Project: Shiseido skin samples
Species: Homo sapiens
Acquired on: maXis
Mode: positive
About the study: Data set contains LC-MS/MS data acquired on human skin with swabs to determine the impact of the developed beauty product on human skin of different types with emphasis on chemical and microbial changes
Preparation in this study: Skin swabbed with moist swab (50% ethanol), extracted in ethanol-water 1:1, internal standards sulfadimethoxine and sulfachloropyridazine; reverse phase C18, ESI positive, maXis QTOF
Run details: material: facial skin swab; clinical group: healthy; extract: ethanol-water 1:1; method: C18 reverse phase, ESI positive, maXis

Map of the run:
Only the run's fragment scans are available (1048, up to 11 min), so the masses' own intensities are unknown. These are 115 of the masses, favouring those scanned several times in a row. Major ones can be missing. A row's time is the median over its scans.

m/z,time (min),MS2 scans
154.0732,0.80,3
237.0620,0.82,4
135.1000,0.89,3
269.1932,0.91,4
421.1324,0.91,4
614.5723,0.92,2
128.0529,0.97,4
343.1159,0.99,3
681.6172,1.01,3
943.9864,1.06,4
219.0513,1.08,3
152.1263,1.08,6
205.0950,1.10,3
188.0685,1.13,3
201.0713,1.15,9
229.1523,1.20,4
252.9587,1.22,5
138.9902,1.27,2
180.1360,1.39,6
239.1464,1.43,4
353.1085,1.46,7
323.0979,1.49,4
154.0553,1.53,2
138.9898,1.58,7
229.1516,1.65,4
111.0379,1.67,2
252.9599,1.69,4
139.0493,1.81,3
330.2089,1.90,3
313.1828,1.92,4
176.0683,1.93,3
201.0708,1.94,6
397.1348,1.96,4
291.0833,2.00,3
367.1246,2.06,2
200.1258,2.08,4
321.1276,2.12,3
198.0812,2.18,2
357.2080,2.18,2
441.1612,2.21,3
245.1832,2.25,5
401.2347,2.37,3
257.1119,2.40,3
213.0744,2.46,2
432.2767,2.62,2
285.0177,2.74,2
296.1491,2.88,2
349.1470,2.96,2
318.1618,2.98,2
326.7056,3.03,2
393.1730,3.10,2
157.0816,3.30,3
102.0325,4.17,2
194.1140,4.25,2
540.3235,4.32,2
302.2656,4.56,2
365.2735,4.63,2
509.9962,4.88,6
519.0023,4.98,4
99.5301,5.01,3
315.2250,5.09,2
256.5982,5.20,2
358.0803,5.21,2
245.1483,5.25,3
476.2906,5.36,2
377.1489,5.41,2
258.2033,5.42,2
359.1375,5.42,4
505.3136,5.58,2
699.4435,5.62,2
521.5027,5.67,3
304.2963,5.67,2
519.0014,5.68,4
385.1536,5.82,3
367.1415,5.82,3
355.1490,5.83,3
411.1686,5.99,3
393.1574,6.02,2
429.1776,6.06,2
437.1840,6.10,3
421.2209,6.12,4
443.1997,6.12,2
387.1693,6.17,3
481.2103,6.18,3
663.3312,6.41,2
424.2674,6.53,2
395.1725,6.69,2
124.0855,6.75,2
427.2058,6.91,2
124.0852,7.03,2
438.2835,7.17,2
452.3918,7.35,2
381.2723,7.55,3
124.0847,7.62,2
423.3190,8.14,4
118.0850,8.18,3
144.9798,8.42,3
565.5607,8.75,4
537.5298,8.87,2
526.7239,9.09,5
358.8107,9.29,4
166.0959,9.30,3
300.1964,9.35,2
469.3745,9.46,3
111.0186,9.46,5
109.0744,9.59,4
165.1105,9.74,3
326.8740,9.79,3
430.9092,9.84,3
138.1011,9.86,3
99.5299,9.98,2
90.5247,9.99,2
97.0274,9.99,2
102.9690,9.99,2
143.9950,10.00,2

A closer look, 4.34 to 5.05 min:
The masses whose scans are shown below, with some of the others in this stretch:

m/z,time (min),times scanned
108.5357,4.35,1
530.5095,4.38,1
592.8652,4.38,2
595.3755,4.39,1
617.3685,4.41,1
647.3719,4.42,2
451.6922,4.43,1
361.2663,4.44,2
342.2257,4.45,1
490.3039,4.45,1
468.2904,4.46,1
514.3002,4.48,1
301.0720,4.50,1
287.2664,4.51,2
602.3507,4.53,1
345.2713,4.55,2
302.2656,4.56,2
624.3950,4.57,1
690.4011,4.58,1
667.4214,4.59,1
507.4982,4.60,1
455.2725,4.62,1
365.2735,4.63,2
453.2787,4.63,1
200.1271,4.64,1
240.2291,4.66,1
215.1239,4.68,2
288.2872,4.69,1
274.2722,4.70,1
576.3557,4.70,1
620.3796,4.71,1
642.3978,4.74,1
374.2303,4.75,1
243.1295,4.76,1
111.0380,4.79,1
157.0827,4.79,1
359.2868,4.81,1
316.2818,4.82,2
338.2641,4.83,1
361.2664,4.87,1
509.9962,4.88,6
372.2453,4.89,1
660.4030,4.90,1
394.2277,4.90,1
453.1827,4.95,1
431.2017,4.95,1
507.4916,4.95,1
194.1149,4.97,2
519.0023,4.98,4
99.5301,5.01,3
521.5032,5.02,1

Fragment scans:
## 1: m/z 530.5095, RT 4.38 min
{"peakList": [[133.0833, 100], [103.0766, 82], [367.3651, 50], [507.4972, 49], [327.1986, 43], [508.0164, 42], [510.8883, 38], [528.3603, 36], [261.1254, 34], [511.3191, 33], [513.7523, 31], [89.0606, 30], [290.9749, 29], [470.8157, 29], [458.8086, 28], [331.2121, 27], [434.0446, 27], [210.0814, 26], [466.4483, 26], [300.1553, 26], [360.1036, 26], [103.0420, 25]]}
Low-mass fragments fit 89.0606 C4H9O2+.

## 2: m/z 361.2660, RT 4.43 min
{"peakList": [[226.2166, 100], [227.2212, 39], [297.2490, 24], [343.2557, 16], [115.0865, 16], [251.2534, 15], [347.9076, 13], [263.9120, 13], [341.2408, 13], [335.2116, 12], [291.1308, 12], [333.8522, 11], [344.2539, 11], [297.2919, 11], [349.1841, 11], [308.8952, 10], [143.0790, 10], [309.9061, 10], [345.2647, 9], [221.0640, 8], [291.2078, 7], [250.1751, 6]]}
Ion formula probably C18H37N2O5+. A better scan would help confirm this.

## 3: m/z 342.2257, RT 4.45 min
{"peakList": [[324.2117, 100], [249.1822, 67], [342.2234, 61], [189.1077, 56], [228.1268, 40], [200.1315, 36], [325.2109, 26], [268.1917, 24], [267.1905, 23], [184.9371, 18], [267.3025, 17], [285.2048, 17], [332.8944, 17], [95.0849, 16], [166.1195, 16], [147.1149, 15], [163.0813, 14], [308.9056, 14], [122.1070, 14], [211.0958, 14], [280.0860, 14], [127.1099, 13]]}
Unassigned.

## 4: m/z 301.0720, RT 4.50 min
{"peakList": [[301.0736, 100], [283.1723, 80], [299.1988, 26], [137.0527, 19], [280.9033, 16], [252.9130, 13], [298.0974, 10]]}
Ion formula probably C18H15NaOP+. This ion alone may not settle the call.

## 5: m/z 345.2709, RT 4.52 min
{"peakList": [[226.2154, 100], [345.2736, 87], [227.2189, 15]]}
Tentatively CCCCCCCCCCCC(=O)NCCN(CCO)CC(=O)O or a related isomer (C18H36N2O4, [M+H]+). A better scan would help confirm this.
Annotated peaks:
m/z 226.2154 C14H28NO+
m/z 345.2736 C18H37N2O4+ (precursor)

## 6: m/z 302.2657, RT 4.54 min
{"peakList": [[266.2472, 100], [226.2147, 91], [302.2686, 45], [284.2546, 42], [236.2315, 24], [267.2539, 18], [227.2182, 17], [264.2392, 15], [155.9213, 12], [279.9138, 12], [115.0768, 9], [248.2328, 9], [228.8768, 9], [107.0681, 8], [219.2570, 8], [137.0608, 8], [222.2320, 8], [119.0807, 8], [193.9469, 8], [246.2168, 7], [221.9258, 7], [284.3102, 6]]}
Ion C17H36NO3+, likely [M+H]+ of C17H35NO3; structure open. A better scan would help confirm this.
Annotated peaks:
m/z 115.0768 C6H11O2+
m/z 226.2147 C14H28NO+ (loss of C3H8O2)
m/z 266.2472 C17H32NO+ (loss of 2 H2O)
m/z 302.2686 C17H36NO3+ (precursor)

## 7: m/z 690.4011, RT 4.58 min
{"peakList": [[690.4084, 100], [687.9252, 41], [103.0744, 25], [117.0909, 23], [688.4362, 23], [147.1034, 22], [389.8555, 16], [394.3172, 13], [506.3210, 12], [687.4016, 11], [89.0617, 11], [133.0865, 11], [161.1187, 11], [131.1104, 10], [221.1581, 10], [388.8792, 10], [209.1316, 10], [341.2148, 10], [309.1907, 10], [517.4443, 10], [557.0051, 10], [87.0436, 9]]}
Low-mass fragments fit 89.0617 C4H9O2+, 87.0436 C4H7O2+.

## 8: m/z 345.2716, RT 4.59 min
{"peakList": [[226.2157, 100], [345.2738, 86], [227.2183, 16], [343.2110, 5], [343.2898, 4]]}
Ion formula probably C18H37N2O4+. A better scan would help confirm this.
Ranked candidates for C18H36N2O4 [M+H]+:
0.31 CCCCCCCCCCCC(=O)NCCN(CCO)CC(=O)O
0.69 none of these
Annotated peaks:
m/z 226.2157 C14H28NO+
m/z 345.2738 C18H37N2O4+ (precursor)

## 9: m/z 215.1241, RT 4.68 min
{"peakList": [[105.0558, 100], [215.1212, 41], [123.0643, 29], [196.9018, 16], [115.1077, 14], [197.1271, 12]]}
Ranked ion formulas (unconfirmed): C9H20NaO4+ 0.73. If right, neutral C9H20O4, [M+Na]+. Under C9H20NaO4+: assigned product ions: 123.0643 C4H11O4+, 105.0558 C4H9O3+.

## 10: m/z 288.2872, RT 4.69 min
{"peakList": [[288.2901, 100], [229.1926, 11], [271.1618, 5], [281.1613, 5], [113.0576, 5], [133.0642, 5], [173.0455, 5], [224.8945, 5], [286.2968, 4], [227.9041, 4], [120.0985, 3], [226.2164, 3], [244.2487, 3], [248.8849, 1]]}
Ion formula probably C17H38NO2+. A better scan would help confirm this.

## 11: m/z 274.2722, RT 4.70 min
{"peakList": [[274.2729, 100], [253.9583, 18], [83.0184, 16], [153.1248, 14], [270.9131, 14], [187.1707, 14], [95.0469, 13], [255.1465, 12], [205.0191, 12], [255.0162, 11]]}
Ion formula probably C16H36NO2+. A better scan would help confirm this.

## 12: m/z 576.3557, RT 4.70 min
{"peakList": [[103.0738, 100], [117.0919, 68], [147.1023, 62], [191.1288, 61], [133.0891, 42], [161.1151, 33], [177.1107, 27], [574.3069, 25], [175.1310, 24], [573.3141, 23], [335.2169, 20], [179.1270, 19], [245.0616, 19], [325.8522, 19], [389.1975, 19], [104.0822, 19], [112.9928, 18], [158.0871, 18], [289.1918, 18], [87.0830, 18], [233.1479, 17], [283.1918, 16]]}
Ion formula C25H54NO13+; adduct and structure open. A better scan would help confirm this.
Annotated peaks:
m/z 103.0738 C5H11O2+
m/z 117.0919 C6H13O2+
m/z 147.1023 C7H15O3+
m/z 175.1310 C9H19O3+
m/z 177.1107 C8H17O4+
m/z 179.1270 C8H19O4+
m/z 191.1288 C9H19O4+
m/z 283.1918 C16H27O4+
m/z 389.1975 C15H33O11+

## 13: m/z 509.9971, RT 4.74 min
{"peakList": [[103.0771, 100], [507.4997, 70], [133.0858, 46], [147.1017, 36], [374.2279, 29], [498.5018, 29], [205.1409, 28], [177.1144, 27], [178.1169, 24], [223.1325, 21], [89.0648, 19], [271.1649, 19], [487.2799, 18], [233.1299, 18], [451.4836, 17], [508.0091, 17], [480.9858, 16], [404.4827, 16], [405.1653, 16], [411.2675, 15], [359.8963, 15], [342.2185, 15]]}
Low-mass fragments fit 103.0771 C5H11O2+.

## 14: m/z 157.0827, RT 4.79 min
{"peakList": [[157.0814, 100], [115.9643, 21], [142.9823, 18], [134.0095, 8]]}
Reads as inorganic or metal-containing ion. A better scan would help confirm this.

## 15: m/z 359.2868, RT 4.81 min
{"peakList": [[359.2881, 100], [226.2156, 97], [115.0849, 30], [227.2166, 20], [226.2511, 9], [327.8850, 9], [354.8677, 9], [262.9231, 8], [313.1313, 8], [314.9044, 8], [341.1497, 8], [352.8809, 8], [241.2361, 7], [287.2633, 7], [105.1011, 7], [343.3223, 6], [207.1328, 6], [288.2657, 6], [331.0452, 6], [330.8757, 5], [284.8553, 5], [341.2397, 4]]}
Ion formula probably C19H39N2O4+. A better scan would help confirm this.
Ranked candidates for C19H38N2O4 [M+H]+:
0.09 CCCCCCCCCCCC(=O)NCCN(CCO)C(C)C(=O)O
0.07 CCCCCCCCCCCC(=O)NCCN(CCO)CCC(=O)O
0.84 none of these
Annotated peaks:
m/z 105.1011 C4H13N2O+
m/z 115.0849 C5H11N2O+
m/z 207.1328 C8H19N2O4+
m/z 226.2156 C14H28NO+
m/z 226.2511 C15H32N+
m/z 359.2881 C19H39N2O4+ (precursor)

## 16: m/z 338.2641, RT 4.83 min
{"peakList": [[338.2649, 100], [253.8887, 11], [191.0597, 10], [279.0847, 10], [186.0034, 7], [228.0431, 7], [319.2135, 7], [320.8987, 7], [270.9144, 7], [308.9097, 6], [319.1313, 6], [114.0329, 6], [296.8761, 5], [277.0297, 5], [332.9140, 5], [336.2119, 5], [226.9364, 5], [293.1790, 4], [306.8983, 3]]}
Ion formula probably C18H37NNaO3+. This ion alone may not settle the call.

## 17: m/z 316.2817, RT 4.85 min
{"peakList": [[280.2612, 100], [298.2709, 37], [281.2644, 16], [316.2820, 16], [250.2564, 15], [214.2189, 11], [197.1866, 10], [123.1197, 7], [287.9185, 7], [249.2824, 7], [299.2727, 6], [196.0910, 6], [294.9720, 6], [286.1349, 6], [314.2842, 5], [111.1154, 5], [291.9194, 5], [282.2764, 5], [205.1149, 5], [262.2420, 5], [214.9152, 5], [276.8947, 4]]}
Ion C18H38NO3+, likely [M+H]+ of C18H37NO3; structure open. A better scan would help confirm this.
Ranked candidates:
0.19 FA 18:1+1O, CCCCCCCCC1OC1CCCCCCCC(=O)O as [M+NH4]+
0.03 Prosopine, CC(O)CCCCCCCCCCC1CCC(O)C(CO)N1 as [M+H]+
0.78 none of these
Annotated peaks:
m/z 111.1154 C8H15+
m/z 214.2189 C13H28NO+
m/z 280.2612 C18H34NO+ (loss of 2 H2O)
m/z 298.2709 C18H36NO2+ (loss of H2O)
m/z 316.2820 C18H38NO3+ (precursor)

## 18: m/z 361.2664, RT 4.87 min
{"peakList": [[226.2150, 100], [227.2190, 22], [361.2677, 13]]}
Ion formula probably C18H37N2O5+. A better scan would help confirm this.
Ranked candidates for C18H36N2O5 [M+H]+:
0.28 CCCCCCCCCCCC(=O)NCCN(CC(=O)O)C(O)CO
0.72 none of these
Annotated peaks:
m/z 226.2150 C14H28NO+
m/z 361.2677 C18H37N2O5+ (precursor)

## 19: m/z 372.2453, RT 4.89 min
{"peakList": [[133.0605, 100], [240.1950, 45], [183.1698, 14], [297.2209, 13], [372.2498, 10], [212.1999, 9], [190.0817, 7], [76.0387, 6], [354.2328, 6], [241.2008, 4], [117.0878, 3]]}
[M+H]+ of C18H33N3O5; probably CCCCCCCCCCCC(=O)NCC(=O)NCC(=O)NCC(=O)O or a near isomer.
Annotated peaks:
m/z 76.0387 C2H6NO2+
m/z 133.0605 C4H9N2O3+
m/z 190.0817 C6H12N3O4+
m/z 212.1999 C13H26NO+
m/z 240.1950 C14H26NO2+
m/z 297.2209 C16H29N2O3+ (loss of C2H5NO2)
m/z 372.2498 C18H34N3O5+ (precursor)

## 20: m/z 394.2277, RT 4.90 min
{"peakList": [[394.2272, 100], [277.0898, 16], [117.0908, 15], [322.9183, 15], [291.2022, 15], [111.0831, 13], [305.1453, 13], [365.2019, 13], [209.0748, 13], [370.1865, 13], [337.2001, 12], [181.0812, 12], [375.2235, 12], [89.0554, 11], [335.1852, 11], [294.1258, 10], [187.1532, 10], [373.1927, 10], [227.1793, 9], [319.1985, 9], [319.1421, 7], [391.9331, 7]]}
Comes out with scan 19, and the two masses fit one molecule, C18H33N3O5, as [M+H]+ there and [M+Na]+ here. Tentatively CCCCCCCCCCCC(=O)NCC(=O)NCC(=O)NCC(=O)O or a related isomer (C18H33N3O5, [M+Na]+). This ion alone may not settle the call.
Annotated peaks:
m/z 117.0908 C6H13O2+
m/z 181.0812 C5H13N2O5+
m/z 291.2022 C15H28N2NaO2+
m/z 305.1453 C14H22N2NaO4+ (loss of C4H11NO)
m/z 319.1985 C16H28N2NaO3+ (loss of C2H5NO2)
m/z 335.1852 C17H28NaO5+ (loss of CH5N3)
m/z 337.2001 C17H30NaO5+ (loss of CH3N3)
m/z 365.2019 C17H30N2NaO5+ (loss of CH3N)
m/z 394.2272 C18H33N3NaO5+ (precursor)

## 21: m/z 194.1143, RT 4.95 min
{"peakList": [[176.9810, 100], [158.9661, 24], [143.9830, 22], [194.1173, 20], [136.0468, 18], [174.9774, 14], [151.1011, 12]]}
Reads as inorganic or metal-containing ion.

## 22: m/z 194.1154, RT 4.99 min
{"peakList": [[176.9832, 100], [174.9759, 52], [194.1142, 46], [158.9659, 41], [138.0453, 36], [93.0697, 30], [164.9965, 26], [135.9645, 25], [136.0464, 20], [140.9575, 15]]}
Reads as inorganic or metal-containing ion. A better scan would help confirm this.

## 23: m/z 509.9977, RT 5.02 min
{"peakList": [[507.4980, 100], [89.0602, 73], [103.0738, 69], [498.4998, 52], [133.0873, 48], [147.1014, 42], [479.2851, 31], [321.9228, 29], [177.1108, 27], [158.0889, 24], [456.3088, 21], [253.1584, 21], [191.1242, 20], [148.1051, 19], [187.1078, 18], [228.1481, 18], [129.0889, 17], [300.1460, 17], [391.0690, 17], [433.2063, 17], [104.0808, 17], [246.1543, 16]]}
Low-mass fragments fit 104.0808 C3H10N3O+, 89.0602 C4H9O2+.

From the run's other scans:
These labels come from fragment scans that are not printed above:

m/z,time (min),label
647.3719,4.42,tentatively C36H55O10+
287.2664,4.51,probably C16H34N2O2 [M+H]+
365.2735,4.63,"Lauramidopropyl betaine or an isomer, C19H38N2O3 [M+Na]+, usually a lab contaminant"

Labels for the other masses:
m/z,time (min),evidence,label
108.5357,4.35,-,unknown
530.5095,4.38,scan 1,unknown
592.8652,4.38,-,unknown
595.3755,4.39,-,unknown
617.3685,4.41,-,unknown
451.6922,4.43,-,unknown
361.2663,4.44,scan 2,tentatively C18H37N2O5+
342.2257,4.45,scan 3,unknown
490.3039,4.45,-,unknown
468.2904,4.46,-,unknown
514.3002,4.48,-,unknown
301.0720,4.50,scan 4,tentatively C18H15NaOP+
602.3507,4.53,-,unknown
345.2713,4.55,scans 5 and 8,"tentatively CCCCCCCCCCCC(=O)NCCN(CCO)CC(=O)O or an isomer, C18H36N2O4 [M+H]+, usually a lab contaminant"
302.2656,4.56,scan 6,probably C17H35NO3 [M+H]+
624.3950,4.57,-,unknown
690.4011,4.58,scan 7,unknown
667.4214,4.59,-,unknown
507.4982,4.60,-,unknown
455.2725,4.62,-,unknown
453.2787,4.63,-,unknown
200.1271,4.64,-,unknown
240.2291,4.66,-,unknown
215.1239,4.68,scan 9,unknown
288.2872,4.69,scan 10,tentatively C17H38NO2+
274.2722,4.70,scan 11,tentatively C16H36NO2+
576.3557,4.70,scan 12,probably C25H54NO13+
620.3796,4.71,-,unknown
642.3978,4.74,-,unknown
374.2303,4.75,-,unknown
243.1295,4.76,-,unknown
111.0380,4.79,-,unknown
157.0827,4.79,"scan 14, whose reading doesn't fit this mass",unknown
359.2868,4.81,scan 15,tentatively C19H39N2O4+
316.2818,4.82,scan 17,probably C18H37NO3 [M+H]+
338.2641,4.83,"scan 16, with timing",probably [M+Na]+ of the molecule that gives 316.2818 (C18H37NO3)
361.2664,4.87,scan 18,tentatively C18H37N2O5+
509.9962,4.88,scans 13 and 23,unknown
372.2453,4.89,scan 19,"likely CCCCCCCCCCCC(=O)NCC(=O)NCC(=O)NCC(=O)O or an isomer, C18H33N3O5 [M+H]+"
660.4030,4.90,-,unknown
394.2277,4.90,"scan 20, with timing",probably [M+Na]+ of the molecule that gives 372.2453 (likely CCCCCCCCCCCC(=O)NCC(=O)NCC(=O)NCC(=O)O or an isomer)
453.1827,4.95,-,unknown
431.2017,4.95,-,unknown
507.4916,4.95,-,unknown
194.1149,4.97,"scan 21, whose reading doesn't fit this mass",unknown
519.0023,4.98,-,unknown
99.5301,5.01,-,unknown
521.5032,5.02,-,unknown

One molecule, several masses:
- At 4.82 min, 2 masses probably come from one molecule, C18H37NO3: 316.2818 [M+H]+ and 338.2641 [M+Na]+.
- At 4.89 min, 2 masses probably come from one molecule, likely CCCCCCCCCCCC(=O)NCC(=O)NCC(=O)NCC(=O)O or an isomer (C18H33N3O5): 372.2453 [M+H]+ and 394.2277 [M+Na]+.